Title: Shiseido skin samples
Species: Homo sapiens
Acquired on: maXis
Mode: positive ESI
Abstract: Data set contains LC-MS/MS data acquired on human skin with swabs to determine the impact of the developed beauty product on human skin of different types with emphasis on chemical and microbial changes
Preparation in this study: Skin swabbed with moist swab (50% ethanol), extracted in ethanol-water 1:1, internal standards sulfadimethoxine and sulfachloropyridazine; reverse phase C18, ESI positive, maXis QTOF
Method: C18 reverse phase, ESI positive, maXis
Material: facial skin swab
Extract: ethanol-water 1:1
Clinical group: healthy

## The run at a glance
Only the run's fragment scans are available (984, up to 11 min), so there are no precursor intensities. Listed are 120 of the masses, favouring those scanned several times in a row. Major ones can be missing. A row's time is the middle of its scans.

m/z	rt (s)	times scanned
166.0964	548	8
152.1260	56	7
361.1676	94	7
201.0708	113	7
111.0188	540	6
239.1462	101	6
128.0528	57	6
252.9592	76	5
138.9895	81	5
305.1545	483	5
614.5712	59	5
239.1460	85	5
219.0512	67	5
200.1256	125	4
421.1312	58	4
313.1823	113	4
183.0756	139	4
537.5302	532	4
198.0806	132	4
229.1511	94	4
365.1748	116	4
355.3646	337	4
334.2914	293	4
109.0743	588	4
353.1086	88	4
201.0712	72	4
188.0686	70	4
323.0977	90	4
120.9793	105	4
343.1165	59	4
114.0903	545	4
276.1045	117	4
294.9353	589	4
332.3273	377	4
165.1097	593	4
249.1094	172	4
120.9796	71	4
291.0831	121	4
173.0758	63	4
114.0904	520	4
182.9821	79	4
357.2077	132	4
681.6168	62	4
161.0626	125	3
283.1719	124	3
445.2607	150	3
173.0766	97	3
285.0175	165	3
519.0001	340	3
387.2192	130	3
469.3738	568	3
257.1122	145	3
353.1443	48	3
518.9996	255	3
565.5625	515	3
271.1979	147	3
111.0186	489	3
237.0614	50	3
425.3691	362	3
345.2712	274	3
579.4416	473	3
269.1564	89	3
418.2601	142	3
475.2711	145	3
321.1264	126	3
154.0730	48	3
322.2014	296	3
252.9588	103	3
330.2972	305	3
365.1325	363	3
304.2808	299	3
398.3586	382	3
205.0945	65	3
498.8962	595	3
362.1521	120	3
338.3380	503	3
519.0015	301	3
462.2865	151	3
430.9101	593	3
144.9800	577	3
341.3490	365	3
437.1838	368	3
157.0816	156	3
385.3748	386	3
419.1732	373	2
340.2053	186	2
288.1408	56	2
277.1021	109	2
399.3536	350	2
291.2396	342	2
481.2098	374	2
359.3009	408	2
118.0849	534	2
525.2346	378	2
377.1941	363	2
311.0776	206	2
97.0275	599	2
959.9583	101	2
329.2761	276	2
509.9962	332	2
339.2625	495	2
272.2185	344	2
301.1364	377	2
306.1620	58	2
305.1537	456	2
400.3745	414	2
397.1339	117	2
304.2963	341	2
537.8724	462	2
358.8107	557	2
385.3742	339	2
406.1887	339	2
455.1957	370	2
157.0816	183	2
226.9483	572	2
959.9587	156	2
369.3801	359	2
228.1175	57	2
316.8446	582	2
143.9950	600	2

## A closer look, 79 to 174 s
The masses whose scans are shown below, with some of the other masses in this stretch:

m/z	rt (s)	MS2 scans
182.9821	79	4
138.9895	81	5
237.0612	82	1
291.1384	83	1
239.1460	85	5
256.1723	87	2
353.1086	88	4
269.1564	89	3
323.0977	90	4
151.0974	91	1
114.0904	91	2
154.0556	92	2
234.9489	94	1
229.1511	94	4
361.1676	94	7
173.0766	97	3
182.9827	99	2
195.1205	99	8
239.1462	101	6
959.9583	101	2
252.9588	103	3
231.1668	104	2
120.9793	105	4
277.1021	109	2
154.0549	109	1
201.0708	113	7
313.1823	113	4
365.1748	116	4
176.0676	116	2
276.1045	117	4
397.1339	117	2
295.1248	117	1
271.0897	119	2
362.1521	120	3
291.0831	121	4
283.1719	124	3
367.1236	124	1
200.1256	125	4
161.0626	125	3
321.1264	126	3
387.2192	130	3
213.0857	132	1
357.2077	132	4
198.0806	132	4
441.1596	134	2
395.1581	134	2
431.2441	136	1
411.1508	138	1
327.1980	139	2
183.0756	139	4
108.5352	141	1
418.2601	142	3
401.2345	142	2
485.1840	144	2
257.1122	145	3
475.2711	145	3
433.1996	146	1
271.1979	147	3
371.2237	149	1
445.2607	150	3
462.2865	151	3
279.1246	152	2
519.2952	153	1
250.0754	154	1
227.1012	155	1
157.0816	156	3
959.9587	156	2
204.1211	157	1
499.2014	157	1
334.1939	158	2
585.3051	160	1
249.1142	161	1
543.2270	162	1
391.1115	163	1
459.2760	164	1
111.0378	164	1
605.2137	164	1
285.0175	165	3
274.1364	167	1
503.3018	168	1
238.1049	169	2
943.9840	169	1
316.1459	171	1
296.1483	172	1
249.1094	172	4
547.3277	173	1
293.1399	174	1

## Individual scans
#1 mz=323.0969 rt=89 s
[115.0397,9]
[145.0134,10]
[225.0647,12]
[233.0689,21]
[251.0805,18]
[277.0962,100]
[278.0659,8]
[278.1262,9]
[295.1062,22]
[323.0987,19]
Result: Best ion formula, uncertain: C16H16N2NaO4+. (p = 0.65).
Peak formulas, by exact mass:
  323.0987 = precursor
  295.1062 = C15H16N2NaO3+
  277.0962 = C15H14N2NaO2+
  115.0397 = C5H7O3+

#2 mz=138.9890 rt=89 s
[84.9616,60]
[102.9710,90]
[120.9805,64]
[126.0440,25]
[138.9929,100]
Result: Reads as inorganic or metal-containing ion. A better scan would help confirm this. (p = 0.70)

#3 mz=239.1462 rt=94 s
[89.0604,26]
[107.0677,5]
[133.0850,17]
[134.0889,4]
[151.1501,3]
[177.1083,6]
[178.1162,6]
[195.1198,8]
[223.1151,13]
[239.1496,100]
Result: Best ion formula, uncertain: C10H23O6+. A better scan would help confirm this.

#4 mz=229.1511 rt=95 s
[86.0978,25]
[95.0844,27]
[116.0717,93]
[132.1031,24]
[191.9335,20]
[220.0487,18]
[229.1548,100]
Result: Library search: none. Formula: undetermined. Low-mass fragments fit 86.0978 C5H12N+. Possible markers: 86.0978 (leucine or isoleucine immonium).

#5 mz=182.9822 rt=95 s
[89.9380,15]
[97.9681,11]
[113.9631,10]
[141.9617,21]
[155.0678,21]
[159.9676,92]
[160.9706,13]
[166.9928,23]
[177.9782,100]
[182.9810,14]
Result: Reads as inorganic or metal-containing ion. (p = 0.80)

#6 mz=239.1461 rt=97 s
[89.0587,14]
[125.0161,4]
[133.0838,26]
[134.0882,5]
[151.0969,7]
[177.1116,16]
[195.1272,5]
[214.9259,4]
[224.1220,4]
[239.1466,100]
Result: Best ion formula, uncertain: C10H23O6+. A better scan would help confirm this.

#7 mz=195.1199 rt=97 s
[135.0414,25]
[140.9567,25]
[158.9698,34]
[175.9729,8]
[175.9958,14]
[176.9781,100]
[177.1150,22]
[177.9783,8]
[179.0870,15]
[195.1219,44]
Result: Best ion formula, uncertain: C11H16NO2+. The selected precursor is its M+1 isotope peak.

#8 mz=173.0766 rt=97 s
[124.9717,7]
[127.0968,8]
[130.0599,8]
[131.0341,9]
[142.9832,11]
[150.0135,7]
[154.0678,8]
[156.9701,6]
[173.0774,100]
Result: Best ion formula, uncertain: C6H14NaO4+. Another ion of the same compound would help confirm this.

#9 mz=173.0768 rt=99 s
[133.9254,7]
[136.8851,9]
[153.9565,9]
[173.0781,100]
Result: Best ion formula, uncertain: C6H14NaO4+. Another ion of the same compound would help confirm this.

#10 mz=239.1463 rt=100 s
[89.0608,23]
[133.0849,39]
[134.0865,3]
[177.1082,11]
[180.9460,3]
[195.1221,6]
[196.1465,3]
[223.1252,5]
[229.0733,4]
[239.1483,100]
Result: [M+H]+ of C10H22O6, probably pentaethylene glycol, OCCOCCOCCOCCOCCO. (p = 0.84). Likely class: Organooxygen compounds. A better scan would help confirm this.
Ranked candidates for C10H22O6 [M+H]+:
  pentaethylene glycol, OCCOCCOCCOCCOCCO (0.84)
  something else (0.16)
Peak formulas, by exact mass:
  239.1483 = precursor
  195.1221 = C8H19O5+
  133.0849 = C6H13O3+ (piece *CCOCCOCCO)
  89.0608 = C4H9O2+ (piece *CCOCCO)

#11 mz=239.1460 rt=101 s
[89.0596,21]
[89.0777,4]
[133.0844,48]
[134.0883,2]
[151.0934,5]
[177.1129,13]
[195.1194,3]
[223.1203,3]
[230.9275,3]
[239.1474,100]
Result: [M+H]+ of C10H22O6, probably pentaethylene glycol, OCCOCCOCCOCCOCCO. (p = 0.83). Likely class: Organooxygen compounds. A better scan would help confirm this.
Ranked candidates for C10H22O6 [M+H]+:
  pentaethylene glycol, OCCOCCOCCOCCOCCO (0.83)
  something else (0.17)
Peak formulas, by exact mass:
  239.1474 = precursor
  223.1203 = C9H19O6+
  177.1129 = C8H17O4+ (piece *CCOCCOCCOCCO)
  133.0844 = C6H13O3+ (piece *CCOCCOCCO)
  89.0596 = C4H9O2+ (piece *CCOCCO)

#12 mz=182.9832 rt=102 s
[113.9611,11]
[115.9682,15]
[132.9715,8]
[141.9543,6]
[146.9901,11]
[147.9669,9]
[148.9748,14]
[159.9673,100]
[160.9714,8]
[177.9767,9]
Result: Reads as inorganic or metal-containing ion. (p = 0.80)

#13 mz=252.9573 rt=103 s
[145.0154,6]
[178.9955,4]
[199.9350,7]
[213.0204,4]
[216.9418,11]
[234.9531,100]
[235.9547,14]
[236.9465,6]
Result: Reads as inorganic or metal-containing ion. (p = 0.80)

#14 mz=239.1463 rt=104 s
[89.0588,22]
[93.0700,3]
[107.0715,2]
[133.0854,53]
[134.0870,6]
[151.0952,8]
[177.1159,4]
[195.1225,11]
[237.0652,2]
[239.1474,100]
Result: [M+H]+ of C10H22O6, probably pentaethylene glycol, OCCOCCOCCOCCOCCO. (p = 0.76). Likely class: Organooxygen compounds. A better scan would help confirm this.
Ranked candidates for C10H22O6 [M+H]+:
  pentaethylene glycol, OCCOCCOCCOCCOCCO (0.76)
  something else (0.24)
Peak formulas, by exact mass:
  239.1474 = precursor
  195.1225 = C8H19O5+
  151.0952 = C6H15O4+ (piece *OCCOCCOCCO)
  133.0854 = C6H13O3+ (piece *CCOCCOCCO)
  107.0715 = C4H11O3+ (piece *OCCOCCO)
  93.0700 = C7H9+
  89.0588 = C4H9O2+ (piece *CCOCCO)

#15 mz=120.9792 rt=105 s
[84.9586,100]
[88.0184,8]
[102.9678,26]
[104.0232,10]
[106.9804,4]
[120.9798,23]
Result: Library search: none. Formula: undetermined. Precursor loses H2O to 102.9678, 2 H2O to 84.9586.

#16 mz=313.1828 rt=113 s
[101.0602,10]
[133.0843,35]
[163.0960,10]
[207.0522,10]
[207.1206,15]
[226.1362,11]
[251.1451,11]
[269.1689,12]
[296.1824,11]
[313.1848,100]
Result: C13H29O8+; most likely C13H28O8 as [M+H]+. No structure assigned. (p = 0.90). Likely class: Glycerolipids. A better scan would help confirm this.
Ranked candidates for C13H28O8 [M+H]+:
  OCCOCCOCCOCC(O)COCCOCCO (in silico) (0.09)
  pentaerythritol ethoxylate (3/4 EO/OH), OCCOCC(COCCO)(COCCO)COCCO (0.05)
  OCCOCCOCCOCCOCC(O)COCCO (in silico) (0.03)
  something else (0.83)
Peak formulas, by exact mass:
  313.1848 = precursor
  207.1206 = C9H19O5+
  163.0960 = C7H15O4+
  133.0843 = C6H13O3+
  101.0602 = C5H9O2+

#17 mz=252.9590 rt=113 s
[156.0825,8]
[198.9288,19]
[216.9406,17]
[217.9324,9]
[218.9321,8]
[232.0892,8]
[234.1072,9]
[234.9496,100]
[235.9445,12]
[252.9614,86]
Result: Reads as inorganic or metal-containing ion. (p = 0.80)

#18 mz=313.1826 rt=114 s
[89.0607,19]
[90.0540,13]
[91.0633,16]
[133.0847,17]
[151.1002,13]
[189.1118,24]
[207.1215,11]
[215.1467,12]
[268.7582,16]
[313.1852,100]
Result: Best ion formula, uncertain: C13H29O8+. A better scan would help confirm this.

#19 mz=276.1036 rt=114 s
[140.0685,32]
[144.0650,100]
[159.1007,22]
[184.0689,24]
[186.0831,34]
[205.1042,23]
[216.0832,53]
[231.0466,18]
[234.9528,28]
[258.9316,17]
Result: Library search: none. Formula candidates: C15H15FNO3+, score 0.20. Precursor loses C2H7N to 231.0466, C2H4O2 to 216.0832.

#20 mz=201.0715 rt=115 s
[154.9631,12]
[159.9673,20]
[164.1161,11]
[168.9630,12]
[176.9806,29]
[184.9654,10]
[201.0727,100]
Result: Reads as inorganic or metal-containing ion. A better scan would help confirm this. (p = 0.65)

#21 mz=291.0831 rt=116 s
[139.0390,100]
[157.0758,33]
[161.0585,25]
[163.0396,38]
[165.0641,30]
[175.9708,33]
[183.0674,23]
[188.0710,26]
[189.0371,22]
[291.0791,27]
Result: Ion formula C15H15O6+; adduct and structure open. A better scan would help confirm this.

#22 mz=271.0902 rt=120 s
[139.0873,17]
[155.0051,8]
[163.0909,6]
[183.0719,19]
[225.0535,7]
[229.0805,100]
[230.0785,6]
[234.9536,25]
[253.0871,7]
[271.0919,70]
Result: C11H15N2O6+; most likely C11H14N2O6 as [M+H]+. No structure assigned. A better scan would help confirm this. (p = 0.74).
Peak formulas, by exact mass:
  271.0919 = precursor
  229.0805 = C9H13N2O5+
  139.0873 = C7H11N2O+

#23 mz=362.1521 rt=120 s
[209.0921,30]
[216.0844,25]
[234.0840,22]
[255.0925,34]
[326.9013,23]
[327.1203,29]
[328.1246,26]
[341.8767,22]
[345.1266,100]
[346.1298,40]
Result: Best ion formula, uncertain: C18H21FN3O4+. (p = 0.54).
Peak formulas, by exact mass:
  345.1266 = C18H18FN2O4+
  255.0925 = C15H12FN2O+
  216.0844 = C13H11FNO+

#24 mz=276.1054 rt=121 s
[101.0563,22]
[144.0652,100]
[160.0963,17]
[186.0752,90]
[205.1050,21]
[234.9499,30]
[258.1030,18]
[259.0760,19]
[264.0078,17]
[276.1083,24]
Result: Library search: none. Formula candidates: C11H18NO7+, score 0.32; C9H19NNaO7+, score 0.22. Precursor loses C5H8O4 to 144.0652.

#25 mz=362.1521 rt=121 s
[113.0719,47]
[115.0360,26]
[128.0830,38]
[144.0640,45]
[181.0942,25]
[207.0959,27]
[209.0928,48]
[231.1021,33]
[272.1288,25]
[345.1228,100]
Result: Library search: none. Formula candidates: C16H25N3NaO3S+, score 0.14. Precursor loses NH3 to 345.1228. Low-mass fragments fit 113.0719 C5H9N2O+.

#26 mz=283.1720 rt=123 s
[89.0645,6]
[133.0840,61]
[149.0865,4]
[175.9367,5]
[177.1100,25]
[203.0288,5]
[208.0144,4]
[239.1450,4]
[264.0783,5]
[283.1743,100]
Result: Ion formula C12H27O7+; adduct and structure open. A better scan would help confirm this.

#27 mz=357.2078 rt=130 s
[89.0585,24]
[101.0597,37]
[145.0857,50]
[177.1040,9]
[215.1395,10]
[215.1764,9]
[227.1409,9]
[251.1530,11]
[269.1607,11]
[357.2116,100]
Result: Best ion formula, uncertain: C15H33O9+. A better scan would help confirm this.

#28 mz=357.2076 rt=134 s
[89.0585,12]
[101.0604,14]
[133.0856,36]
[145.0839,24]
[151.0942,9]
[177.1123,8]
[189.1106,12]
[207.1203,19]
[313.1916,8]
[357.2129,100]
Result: Best ion formula, uncertain: C15H33O9+. A better scan would help confirm this. (p = 0.70).
Ranked candidates for C15H32O9 [M+H]+:
  OCCOCCOCC(COCCOCCO)OCCOCCO (0.09)
  1,3-bis[2-[2-(2-hydroxyethoxy)ethoxy]ethoxy]propan-2-ol, OCCOCCOCCOCC(O)COCCOCCOCCO (0.08)
  OCCOCCOCC(COCCO)(COCCO)COCCO (0.06)
  COC(O)COCCOCCOCCOCCOCCOCCO (0.04)
  OCCOCCOCCOCCOCCOCCOCC(O)CO (0.04)
  something else (0.69)
Peak formulas, by exact mass:
  357.2129 = precursor
  189.1106 = C9H17O4+
  177.1123 = C8H17O4+
  133.0856 = C6H13O3+
  101.0604 = C5H9O2+
  89.0585 = C4H9O2+

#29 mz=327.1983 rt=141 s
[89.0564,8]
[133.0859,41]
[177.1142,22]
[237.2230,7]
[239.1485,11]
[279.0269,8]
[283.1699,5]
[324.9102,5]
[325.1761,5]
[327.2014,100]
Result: Tentatively heptaethylene glycol, OCCOCCOCCOCCOCCOCCOCCO (C14H30O8, [M+H]+). (p = 0.64). Likely class: Organooxygen compounds.
Ranked candidates for C14H30O8 [M+H]+:
  heptaethylene glycol, OCCOCCOCCOCCOCCOCCOCCO (0.64)
  something else (0.36)
Peak formulas, by exact mass:
  327.2014 = precursor
  239.1485 = C10H23O6+
  177.1142 = C8H17O4+
  133.0859 = C6H13O3+

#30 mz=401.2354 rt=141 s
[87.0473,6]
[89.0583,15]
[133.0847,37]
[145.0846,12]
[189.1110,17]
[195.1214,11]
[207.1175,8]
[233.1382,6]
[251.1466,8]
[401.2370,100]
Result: Best ion formula, uncertain: C17H37O10+. (p = 0.61).
Peak formulas, by exact mass:
  401.2370 = precursor
  251.1466 = C11H23O6+
  207.1175 = C16H15+
  195.1214 = C8H19O5+
  189.1110 = C9H17O4+
  145.0846 = C7H13O3+
  133.0847 = C6H13O3+
  89.0583 = C4H9O2+

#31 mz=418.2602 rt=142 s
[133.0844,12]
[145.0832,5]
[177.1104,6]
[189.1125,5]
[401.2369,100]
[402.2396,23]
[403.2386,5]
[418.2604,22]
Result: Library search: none. Formula candidates: C24H36NO5+, score 0.74. If right, neutral C24H32O5, [M+NH4]+. If C24H36NO5+: fragment formulas: 401.2369 C24H33O5+, 189.1125 C9H17O4+. Precursor loses NH3 to 401.2369.

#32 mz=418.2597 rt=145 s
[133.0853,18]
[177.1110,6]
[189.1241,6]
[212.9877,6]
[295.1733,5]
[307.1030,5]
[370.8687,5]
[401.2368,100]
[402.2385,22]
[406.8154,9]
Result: Best ion formula, uncertain: C17H40NO10+. A better scan would help confirm this. (p = 0.78).
Peak formulas, by exact mass:
  401.2368 = C17H37O10+
  177.1110 = C8H17O4+
  133.0853 = C6H13O3+

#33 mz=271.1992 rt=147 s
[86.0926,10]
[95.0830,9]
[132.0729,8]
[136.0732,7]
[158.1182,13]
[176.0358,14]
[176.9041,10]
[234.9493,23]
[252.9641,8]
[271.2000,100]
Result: Best ion formula, uncertain: C14H27N2O3+. A better scan would help confirm this.

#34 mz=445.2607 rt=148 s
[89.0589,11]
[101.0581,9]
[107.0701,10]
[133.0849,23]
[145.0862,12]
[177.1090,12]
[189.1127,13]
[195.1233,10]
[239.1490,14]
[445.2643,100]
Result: Best ion formula, uncertain: C19H41O11+. A better scan would help confirm this. (p = 0.76).
Ranked candidates for C19H40O11 [M+H]+:
  OCCOCCOCCOCCOCCOCCOCCOCCOCCOCO (0.28)
  COC(O)COCCOCCOCCOCCOCCOCCOCCOCCO (0.05)
  OCCOCCOCCOCC(COCCOCCOCCO)OCCOCCO (0.04)
  something else (0.63)
Peak formulas, by exact mass:
  445.2643 = precursor
  239.1490 = C10H23O6+
  195.1233 = C8H19O5+
  189.1127 = C9H17O4+
  145.0862 = C7H13O3+
  133.0849 = C6H13O3+
  107.0701 = C4H11O3+
  101.0581 = C5H9O2+
  89.0589 = C4H9O2+

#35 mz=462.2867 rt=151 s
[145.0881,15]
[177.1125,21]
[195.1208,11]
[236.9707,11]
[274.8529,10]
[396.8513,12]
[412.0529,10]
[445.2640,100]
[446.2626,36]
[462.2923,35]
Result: Best ion formula, uncertain: C19H44NO11+. A better scan would help confirm this. (p = 0.87).
Peak formulas, by exact mass:
  462.2923 = precursor
  446.2626 = C18H40NO11+
  445.2640 = C19H41O11+
  195.1208 = C8H19O5+
  177.1125 = C8H17O4+

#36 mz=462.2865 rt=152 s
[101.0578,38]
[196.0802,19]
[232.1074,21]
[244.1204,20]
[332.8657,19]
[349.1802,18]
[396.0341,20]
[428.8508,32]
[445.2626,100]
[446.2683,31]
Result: Best ion formula, uncertain: C19H44NO11+. A better scan would help confirm this. Some main peaks are unassigned, so the spectrum may be mixed.

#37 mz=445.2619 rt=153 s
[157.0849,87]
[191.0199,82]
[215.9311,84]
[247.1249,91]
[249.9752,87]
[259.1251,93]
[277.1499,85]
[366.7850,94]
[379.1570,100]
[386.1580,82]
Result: Best ion formula, uncertain: C19H41O11+. A better scan would help confirm this. Some main peaks are unassigned, so the spectrum may be mixed.

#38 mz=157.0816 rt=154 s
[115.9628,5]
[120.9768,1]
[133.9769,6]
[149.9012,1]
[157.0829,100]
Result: Best ion formula, uncertain: C6H14NaO3+. A better scan would help confirm this.

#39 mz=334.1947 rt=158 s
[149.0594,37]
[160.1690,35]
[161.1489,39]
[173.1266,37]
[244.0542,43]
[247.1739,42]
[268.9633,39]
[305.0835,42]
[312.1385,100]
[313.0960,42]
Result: Ion formula C14H28N3O6+; adduct and structure open. A better scan would help confirm this.

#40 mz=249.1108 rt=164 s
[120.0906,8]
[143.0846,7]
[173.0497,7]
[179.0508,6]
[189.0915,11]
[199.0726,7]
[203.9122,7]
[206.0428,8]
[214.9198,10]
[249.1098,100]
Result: Best ion formula, uncertain: C14H17O4+. A better scan would help confirm this.

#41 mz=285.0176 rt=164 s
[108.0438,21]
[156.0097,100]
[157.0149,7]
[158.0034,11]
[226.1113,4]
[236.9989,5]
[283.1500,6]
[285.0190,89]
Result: [M+H]+ of C10H9ClN4O2S, probably Sulfachloropyridazine, Nc1ccc(S(=O)(=O)Nc2ccc(Cl)nn2)cc1. (p = 0.86).
Ranked candidates for C10H9ClN4O2S [M+H]+:
  Sulfachloropyridazine, Nc1ccc(S(=O)(=O)Nc2ccc(Cl)nn2)cc1 (0.86)
  Sulfaclozine, Nc1ccc(S(=O)(=O)Nc2cncc(Cl)n2)cc1 (0.04)
  something else (0.10)
Peak formulas, by exact mass:
  285.0190 = precursor
  236.9989 = C9H6ClN4S+
  158.0034 = C4H4N3O2S+
  108.0438 = C6H6NO+

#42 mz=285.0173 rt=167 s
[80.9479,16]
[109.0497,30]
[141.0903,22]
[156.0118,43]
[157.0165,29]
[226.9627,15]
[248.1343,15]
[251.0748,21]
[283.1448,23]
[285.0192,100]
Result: Best ion formula, uncertain: C10H10ClN4O2S+. A better scan would help confirm this.

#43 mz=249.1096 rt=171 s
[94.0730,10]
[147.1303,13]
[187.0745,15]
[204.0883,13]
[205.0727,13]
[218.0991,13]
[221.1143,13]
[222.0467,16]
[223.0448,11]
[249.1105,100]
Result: Best ion formula, uncertain: C14H17O4+. A better scan would help confirm this.

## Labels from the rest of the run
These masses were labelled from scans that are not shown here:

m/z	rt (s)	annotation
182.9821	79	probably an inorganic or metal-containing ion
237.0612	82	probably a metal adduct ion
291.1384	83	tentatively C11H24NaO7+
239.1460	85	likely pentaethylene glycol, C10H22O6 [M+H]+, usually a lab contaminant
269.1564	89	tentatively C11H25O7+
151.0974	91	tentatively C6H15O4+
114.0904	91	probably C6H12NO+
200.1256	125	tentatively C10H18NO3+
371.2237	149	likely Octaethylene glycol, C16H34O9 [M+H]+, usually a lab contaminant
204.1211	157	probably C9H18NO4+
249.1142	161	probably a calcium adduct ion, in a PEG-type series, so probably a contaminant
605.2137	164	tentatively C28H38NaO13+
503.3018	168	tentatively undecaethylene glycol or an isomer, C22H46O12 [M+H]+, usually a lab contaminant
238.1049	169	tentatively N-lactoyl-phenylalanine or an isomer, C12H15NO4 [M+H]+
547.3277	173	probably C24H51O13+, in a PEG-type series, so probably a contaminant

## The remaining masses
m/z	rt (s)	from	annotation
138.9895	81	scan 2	probably an inorganic or metal-containing ion
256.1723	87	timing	probably [M+NH4]+ of the molecule that gives 239.1460 (likely pentaethylene glycol), usually a lab contaminant
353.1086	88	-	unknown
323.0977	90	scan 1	tentatively C16H16N2NaO4+
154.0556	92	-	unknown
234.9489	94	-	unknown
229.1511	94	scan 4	unknown
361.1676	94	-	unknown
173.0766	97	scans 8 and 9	tentatively C6H14NaO4+
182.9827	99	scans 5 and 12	probably an inorganic or metal-containing ion
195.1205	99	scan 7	perhaps an isotope peak of C11H16NO2+
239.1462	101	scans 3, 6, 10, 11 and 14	likely pentaethylene glycol, C10H22O6 [M+H]+, usually a lab contaminant
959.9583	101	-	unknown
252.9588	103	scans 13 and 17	probably an inorganic or metal-containing ion
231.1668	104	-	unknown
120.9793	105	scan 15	unknown
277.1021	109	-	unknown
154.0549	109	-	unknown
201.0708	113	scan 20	probably an inorganic or metal-containing ion
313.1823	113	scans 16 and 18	probably C13H28O8 [M+H]+
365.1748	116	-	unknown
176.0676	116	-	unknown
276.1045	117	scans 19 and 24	unknown
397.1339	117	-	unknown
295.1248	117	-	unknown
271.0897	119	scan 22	probably C11H14N2O6 [M+H]+
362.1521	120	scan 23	tentatively C18H21FN3O4+
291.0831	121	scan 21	probably C15H15O6+
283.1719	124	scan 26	probably C12H27O7+, in a PEG-type series, so probably a contaminant
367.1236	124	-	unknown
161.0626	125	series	probably a PEG-type polymer or detergent, in a series 44.026 Da apart in neutral mass
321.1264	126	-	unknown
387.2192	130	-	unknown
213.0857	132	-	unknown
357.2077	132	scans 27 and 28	tentatively C15H33O9+
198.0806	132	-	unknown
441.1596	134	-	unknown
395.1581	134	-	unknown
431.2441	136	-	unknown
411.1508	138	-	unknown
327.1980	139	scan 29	tentatively heptaethylene glycol, C14H30O8 [M+H]+, usually a lab contaminant
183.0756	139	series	probably a PEG-type polymer or detergent, in a series 44.026 Da apart in neutral mass
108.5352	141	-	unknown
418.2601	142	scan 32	tentatively C17H40NO10+
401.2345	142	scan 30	tentatively C17H37O10+
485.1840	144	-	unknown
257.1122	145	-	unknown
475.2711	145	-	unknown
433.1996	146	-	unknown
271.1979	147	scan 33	tentatively C14H27N2O3+
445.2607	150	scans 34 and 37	tentatively C19H41O11+
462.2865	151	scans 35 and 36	tentatively C19H44NO11+
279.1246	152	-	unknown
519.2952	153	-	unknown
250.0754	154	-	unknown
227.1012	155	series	probably a PEG-type polymer or detergent, in a series 44.026 Da apart in neutral mass
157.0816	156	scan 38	tentatively C6H14NaO3+
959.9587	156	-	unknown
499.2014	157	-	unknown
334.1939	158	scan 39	probably C14H28N3O6+
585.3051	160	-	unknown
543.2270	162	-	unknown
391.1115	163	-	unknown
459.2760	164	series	probably a PEG-type polymer or detergent, in a series 44.026 Da apart in neutral mass
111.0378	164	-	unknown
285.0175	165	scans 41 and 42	likely Sulfachloropyridazine, C10H9ClN4O2S [M+H]+, often an added standard
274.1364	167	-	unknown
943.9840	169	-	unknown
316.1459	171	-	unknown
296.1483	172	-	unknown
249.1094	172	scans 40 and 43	tentatively C14H17O4+
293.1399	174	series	probably a PEG-type polymer or detergent, in a series 44.026 Da apart in neutral mass

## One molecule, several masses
- At 85 s, 2 masses probably come from one molecule, likely pentaethylene glycol (C10H22O6), usually a lab contaminant: 239.1460 [M+H]+ and 256.1723 [M+NH4]+.